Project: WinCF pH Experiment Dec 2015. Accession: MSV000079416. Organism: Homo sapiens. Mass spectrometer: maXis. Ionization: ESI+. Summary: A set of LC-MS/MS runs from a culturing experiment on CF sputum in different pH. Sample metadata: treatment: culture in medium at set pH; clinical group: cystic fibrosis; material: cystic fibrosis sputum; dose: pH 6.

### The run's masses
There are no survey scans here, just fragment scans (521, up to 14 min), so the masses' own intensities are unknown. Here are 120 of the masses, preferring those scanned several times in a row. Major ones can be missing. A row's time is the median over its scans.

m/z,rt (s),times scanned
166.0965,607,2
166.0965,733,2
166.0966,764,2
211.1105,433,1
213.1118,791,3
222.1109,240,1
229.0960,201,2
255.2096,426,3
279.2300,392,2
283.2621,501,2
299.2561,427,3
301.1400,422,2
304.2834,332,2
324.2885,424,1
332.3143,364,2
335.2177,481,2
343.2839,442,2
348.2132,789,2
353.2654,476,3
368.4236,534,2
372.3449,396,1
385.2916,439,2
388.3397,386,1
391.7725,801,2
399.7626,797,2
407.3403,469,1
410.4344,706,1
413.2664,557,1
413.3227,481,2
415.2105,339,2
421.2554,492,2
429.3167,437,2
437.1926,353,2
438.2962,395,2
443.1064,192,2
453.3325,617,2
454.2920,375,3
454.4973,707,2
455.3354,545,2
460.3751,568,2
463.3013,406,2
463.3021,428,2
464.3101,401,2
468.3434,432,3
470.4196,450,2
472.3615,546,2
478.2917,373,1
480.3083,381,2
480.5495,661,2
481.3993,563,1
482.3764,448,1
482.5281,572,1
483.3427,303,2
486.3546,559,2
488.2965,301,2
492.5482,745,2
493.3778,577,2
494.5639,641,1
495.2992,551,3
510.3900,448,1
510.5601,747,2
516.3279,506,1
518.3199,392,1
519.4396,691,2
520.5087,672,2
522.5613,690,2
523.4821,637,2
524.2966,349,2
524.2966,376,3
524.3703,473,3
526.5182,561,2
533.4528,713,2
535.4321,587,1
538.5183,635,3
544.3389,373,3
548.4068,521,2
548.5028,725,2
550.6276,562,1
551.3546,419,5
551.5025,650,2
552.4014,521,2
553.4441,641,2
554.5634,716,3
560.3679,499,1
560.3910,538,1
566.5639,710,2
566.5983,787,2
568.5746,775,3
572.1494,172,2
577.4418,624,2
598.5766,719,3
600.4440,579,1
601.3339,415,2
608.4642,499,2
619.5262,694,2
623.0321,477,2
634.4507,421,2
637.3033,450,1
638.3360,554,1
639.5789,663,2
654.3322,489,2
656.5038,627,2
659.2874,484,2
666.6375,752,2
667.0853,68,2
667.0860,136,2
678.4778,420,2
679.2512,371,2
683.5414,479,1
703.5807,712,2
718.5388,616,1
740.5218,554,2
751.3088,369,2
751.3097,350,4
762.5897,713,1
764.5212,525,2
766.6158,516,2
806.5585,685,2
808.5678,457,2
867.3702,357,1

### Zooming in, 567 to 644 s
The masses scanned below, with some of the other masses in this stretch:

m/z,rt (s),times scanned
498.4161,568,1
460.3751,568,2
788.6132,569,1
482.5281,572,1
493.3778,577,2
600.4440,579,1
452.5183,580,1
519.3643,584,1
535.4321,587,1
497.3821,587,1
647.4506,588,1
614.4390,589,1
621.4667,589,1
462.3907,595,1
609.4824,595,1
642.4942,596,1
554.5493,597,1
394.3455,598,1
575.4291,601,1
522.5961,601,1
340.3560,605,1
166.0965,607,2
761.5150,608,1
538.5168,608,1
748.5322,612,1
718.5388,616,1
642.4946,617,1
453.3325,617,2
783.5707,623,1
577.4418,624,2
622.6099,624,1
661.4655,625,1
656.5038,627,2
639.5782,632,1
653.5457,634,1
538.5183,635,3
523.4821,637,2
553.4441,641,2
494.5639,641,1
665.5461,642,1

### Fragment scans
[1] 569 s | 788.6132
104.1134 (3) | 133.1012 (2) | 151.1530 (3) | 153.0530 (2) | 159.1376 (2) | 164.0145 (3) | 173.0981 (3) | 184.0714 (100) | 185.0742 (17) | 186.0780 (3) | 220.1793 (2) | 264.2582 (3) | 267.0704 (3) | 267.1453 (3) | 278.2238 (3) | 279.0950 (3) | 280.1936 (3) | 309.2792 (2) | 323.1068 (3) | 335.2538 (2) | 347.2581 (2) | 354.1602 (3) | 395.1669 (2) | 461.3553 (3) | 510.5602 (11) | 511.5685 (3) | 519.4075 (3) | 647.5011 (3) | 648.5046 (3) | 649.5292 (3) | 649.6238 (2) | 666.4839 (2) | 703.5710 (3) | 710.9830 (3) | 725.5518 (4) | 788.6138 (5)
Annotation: phosphatidylcholine; PC 36:1; C44H86NO8P; [M+H]+.
Fragment ions: m/z 184.0714 C5H15NO4P+ | m/z 510.5602 C34H72NO+ | m/z 788.6138 precursor

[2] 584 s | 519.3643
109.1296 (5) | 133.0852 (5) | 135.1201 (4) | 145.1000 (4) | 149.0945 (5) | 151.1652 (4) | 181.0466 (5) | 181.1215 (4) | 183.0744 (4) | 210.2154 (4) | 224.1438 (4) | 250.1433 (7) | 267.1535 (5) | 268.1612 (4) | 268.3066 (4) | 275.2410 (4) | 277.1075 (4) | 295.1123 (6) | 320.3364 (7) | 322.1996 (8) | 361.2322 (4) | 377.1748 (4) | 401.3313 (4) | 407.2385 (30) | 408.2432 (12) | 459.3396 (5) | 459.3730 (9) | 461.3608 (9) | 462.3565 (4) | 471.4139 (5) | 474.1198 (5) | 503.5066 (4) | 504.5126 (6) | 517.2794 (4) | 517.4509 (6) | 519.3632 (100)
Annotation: By mass alone: 145.1000 C11H13+.

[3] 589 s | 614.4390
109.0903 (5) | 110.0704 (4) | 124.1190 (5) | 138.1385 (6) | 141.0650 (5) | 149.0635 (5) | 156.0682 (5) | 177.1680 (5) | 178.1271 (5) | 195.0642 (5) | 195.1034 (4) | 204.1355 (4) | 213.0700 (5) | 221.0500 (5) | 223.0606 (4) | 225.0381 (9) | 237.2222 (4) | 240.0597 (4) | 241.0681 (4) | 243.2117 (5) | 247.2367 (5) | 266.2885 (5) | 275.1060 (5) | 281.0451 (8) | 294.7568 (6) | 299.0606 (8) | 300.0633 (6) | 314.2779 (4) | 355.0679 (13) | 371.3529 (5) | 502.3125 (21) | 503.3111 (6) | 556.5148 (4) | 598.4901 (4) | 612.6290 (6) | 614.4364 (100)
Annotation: By mass alone: 141.0650 C6H9N2O2+, 110.0704 C5H8N3+.

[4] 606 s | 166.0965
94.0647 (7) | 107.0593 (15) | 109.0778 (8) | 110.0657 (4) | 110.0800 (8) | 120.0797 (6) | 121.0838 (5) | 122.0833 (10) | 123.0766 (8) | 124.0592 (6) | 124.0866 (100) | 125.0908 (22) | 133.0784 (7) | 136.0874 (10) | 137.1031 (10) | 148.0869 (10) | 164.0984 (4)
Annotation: Ion C8H12N3O+, likely [M+H]+ of C8H11N3O; structure open.
Fragment ions: m/z 94.0647 C6H8N+ | m/z 107.0593 C6H7N2+ | m/z 124.0866 C6H10N3+ | m/z 136.0874 C7H10N3+ | m/z 148.0869 C8H10N3+

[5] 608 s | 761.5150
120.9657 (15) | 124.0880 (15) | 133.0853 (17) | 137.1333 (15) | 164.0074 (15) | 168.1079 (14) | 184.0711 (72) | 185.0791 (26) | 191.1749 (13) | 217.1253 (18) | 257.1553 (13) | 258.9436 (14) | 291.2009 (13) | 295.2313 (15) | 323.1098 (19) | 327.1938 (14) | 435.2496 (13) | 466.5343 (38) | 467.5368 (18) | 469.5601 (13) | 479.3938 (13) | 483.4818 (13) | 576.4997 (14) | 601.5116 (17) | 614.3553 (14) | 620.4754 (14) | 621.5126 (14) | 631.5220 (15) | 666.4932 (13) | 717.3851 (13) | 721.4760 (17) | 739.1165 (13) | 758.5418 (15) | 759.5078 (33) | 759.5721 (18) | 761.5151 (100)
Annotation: Not annotated.

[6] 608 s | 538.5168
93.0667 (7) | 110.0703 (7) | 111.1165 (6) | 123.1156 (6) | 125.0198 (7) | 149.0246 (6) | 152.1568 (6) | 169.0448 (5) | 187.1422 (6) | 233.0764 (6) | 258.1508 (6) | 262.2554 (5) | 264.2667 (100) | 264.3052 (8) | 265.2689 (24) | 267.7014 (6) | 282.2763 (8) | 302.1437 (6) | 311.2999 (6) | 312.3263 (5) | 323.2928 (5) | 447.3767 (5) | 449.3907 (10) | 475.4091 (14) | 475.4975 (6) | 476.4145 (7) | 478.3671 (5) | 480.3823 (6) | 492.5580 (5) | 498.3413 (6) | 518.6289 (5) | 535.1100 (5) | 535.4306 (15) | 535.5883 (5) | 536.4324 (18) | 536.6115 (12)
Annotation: Level 3: Cer 18:1;O2/16:0 | C34H67NO3 | [M+H]+.
Fragment ions: m/z 111.1165 C8H15+ | m/z 123.1156 C9H15+ | m/z 264.2667 C18H34N+ | m/z 282.2763 C18H36NO+ | m/z 312.3263 C20H42NO+ | m/z 323.2928 C21H39O2+

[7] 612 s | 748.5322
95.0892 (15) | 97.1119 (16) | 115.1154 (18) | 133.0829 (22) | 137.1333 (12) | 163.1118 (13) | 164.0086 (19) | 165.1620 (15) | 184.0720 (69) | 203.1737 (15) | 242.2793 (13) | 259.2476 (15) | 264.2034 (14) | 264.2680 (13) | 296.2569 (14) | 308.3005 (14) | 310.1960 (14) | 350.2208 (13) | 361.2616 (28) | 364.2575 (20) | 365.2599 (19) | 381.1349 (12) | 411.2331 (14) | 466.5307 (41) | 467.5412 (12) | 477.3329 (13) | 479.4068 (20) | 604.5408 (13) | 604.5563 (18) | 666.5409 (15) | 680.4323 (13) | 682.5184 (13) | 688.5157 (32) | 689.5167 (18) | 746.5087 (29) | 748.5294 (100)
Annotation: Precursor loses C2H4O2 to 688.5157. By mass alone: 163.1118 C11H15O+.

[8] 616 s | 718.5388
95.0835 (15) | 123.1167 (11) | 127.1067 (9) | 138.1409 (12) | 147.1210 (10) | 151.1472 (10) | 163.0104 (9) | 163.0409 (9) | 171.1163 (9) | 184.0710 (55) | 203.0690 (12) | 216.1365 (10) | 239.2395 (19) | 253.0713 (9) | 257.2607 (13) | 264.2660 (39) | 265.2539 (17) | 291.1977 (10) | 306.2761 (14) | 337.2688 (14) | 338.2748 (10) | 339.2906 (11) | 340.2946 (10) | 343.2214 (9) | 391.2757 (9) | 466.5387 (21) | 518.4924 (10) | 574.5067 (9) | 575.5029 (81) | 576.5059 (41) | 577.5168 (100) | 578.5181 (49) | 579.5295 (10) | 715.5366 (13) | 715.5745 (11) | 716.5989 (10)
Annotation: Best ion formula, uncertain: C39H77NO8P+. This scan alone may not settle the call.
Fragment ions: m/z 123.1167 C9H15+ | m/z 151.1472 C11H19+ | m/z 171.1163 C13H15+ | m/z 203.0690 C12H11O3+ | m/z 216.1365 C14H18NO+ | m/z 264.2660 C18H34N+ | m/z 306.2761 C20H36NO+ | m/z 343.2214 C15H36O6P+ | m/z 518.4924 C34H64NO2+ | m/z 575.5029 C37H67O4+ | m/z 576.5059 C33H71NO4P+ | m/z 577.5168 C37H69O4+ | m/z 579.5295 C37H71O4+

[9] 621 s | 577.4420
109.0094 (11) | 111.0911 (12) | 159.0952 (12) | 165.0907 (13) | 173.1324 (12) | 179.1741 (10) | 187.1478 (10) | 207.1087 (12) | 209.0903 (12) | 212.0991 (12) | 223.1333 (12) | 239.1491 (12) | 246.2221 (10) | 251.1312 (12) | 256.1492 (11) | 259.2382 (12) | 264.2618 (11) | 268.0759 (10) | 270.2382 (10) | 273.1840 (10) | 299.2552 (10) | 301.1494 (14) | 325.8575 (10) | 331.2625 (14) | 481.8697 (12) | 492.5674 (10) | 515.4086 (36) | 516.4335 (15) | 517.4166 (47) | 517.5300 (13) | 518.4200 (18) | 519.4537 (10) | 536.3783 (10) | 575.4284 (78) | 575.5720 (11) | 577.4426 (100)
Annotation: Best ion formula, uncertain: C35H61O6+. This scan alone may not settle the call.

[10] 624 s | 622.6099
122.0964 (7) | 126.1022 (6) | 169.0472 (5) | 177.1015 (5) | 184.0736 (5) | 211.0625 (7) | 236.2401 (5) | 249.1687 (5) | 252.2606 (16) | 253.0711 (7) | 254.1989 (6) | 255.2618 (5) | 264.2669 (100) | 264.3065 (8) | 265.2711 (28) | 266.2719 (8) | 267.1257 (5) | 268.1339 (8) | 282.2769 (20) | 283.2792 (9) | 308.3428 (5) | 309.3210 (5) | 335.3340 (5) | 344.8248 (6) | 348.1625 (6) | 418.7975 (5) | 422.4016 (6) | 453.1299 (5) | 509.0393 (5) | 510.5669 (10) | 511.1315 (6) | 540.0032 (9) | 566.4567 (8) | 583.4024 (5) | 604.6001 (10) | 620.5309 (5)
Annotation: [M+H]+ of Cer 18:1;O2/22:0, C40H79NO3 (rule-based lipid annotation). Double-bond positions are not determined.
Fragment ions: m/z 122.0964 C8H12N+ | m/z 264.2669 C18H34N+ | m/z 282.2769 C18H36NO+ | m/z 604.6001 C40H78NO2+

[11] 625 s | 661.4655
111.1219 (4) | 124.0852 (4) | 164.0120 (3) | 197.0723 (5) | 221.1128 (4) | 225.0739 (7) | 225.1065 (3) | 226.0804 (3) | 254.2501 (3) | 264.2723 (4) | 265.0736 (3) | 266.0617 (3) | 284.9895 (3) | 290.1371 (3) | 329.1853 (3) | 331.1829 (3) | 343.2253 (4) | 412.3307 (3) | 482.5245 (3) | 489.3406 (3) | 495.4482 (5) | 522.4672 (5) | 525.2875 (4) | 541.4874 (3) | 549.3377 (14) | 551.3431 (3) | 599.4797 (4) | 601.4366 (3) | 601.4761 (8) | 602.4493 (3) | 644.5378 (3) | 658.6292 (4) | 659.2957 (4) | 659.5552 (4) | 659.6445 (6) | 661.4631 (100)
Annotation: Best ion formula, uncertain: C37H66NaO8+. Another ion of the same compound would help confirm this.

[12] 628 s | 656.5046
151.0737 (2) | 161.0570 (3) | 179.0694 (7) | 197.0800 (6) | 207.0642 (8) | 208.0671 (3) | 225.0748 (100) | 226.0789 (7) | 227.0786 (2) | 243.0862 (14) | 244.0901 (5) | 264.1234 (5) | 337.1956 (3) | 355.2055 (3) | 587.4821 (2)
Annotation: Ion C37H70NO8+, likely [M+NH4]+ of C37H66O8; structure open. Likely class: Carboxylic acids and derivatives.
Fragment ions: m/z 179.0694 C10H11O3+ | m/z 197.0800 C10H13O4+ | m/z 207.0642 C11H11O4+ | m/z 225.0748 C11H13O5+ | m/z 243.0862 C11H15O6+ | m/z 264.1234 C14H18NO4+

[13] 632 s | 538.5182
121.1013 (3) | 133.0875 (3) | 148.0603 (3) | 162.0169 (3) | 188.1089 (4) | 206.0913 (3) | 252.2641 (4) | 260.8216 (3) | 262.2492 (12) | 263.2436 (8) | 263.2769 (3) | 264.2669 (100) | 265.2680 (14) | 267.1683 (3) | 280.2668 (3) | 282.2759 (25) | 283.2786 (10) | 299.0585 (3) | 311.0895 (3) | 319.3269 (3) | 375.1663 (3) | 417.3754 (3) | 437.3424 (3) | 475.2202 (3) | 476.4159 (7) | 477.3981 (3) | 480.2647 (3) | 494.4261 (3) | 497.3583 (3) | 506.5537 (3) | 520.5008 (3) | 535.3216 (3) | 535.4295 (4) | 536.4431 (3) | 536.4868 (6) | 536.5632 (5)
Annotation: Level 3: Cer 18:1;O2/16:0 | C34H67NO3 | [M+H]+. Double-bond positions are not determined.
Fragment ions: m/z 264.2669 C18H34N+

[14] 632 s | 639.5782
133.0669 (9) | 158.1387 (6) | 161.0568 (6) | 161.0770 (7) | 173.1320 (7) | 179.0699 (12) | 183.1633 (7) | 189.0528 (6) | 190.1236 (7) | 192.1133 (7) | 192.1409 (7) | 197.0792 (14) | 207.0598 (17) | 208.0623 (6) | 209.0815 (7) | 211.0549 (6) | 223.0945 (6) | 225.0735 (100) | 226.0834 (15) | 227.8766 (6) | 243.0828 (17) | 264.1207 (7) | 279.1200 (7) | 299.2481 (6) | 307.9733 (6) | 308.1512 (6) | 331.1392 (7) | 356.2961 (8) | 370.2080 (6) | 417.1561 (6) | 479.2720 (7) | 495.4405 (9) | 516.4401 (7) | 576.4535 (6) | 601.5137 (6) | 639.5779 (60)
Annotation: By mass alone: 173.1320 C13H17+, 158.1387 C6H16N5+.

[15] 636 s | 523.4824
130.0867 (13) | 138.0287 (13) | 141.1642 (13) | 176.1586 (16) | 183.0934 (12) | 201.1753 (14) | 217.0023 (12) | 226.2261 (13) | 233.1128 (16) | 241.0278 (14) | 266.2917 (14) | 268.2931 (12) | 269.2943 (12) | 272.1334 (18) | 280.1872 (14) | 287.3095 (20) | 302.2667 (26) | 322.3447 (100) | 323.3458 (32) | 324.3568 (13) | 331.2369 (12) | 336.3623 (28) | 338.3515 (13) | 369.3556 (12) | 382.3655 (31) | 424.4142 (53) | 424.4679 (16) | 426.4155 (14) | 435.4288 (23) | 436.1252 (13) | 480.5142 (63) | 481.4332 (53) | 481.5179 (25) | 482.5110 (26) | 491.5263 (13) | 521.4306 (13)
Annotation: By mass alone: 141.1642 C10H21+, 138.0287 C5H4N3O2+, 130.0867 C6H12NO2+.

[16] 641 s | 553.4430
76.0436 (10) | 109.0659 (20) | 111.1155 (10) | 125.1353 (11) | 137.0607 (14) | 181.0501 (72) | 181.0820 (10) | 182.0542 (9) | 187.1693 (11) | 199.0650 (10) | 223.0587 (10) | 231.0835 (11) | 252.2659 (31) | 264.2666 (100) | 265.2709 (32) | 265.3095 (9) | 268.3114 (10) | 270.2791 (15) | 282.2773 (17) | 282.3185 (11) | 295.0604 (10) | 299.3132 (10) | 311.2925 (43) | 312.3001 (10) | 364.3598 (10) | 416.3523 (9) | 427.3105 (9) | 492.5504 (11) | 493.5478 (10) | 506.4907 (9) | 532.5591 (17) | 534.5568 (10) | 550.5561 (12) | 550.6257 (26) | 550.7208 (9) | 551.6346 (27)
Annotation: By mass alone: 111.1155 C8H15+.

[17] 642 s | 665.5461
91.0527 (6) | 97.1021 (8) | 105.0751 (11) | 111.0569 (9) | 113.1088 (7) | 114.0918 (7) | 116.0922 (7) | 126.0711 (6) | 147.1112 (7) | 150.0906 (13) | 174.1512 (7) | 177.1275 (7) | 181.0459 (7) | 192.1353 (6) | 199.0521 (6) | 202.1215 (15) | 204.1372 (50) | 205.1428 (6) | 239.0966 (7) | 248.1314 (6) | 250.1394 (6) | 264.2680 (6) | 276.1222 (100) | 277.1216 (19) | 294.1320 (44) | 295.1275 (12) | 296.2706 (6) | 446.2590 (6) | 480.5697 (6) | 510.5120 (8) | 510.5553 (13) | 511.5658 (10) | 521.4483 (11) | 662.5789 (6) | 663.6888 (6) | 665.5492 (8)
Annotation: By mass alone: 147.1112 C6H15N2O2+, 114.0918 C6H12NO+.

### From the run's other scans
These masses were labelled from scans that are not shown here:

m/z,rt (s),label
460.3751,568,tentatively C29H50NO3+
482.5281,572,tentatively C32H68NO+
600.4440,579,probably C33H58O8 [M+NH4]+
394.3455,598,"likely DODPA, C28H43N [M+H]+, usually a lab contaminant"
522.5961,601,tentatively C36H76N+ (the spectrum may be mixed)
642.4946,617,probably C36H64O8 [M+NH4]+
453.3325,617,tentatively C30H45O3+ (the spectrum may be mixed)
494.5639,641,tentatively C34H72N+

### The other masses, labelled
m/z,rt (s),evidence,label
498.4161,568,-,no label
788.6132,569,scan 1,"PC 36:1, C44H86NO8P [M+H]+"
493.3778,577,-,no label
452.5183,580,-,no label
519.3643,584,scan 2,no label
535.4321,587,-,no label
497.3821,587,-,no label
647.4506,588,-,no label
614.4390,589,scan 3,no label
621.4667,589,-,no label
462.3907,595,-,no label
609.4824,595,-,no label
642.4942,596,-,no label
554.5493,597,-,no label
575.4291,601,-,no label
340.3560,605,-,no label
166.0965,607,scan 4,probably C8H11N3O [M+H]+
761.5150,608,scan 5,no label
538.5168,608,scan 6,"Cer 18:1;O2/16:0, C34H67NO3 [M+H]+"
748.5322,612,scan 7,no label
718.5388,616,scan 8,tentatively C39H77NO8P+
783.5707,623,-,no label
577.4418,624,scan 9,tentatively C35H61O6+
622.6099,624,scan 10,"Cer 18:1;O2/22:0, C40H79NO3 [M+H]+"
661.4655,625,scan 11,tentatively C37H66NaO8+
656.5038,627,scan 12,probably C37H66O8 [M+NH4]+
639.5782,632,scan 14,no label
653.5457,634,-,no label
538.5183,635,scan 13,"Cer 18:1;O2/16:0, C34H67NO3 [M+H]+"
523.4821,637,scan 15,no label
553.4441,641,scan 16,no label
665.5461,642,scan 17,no label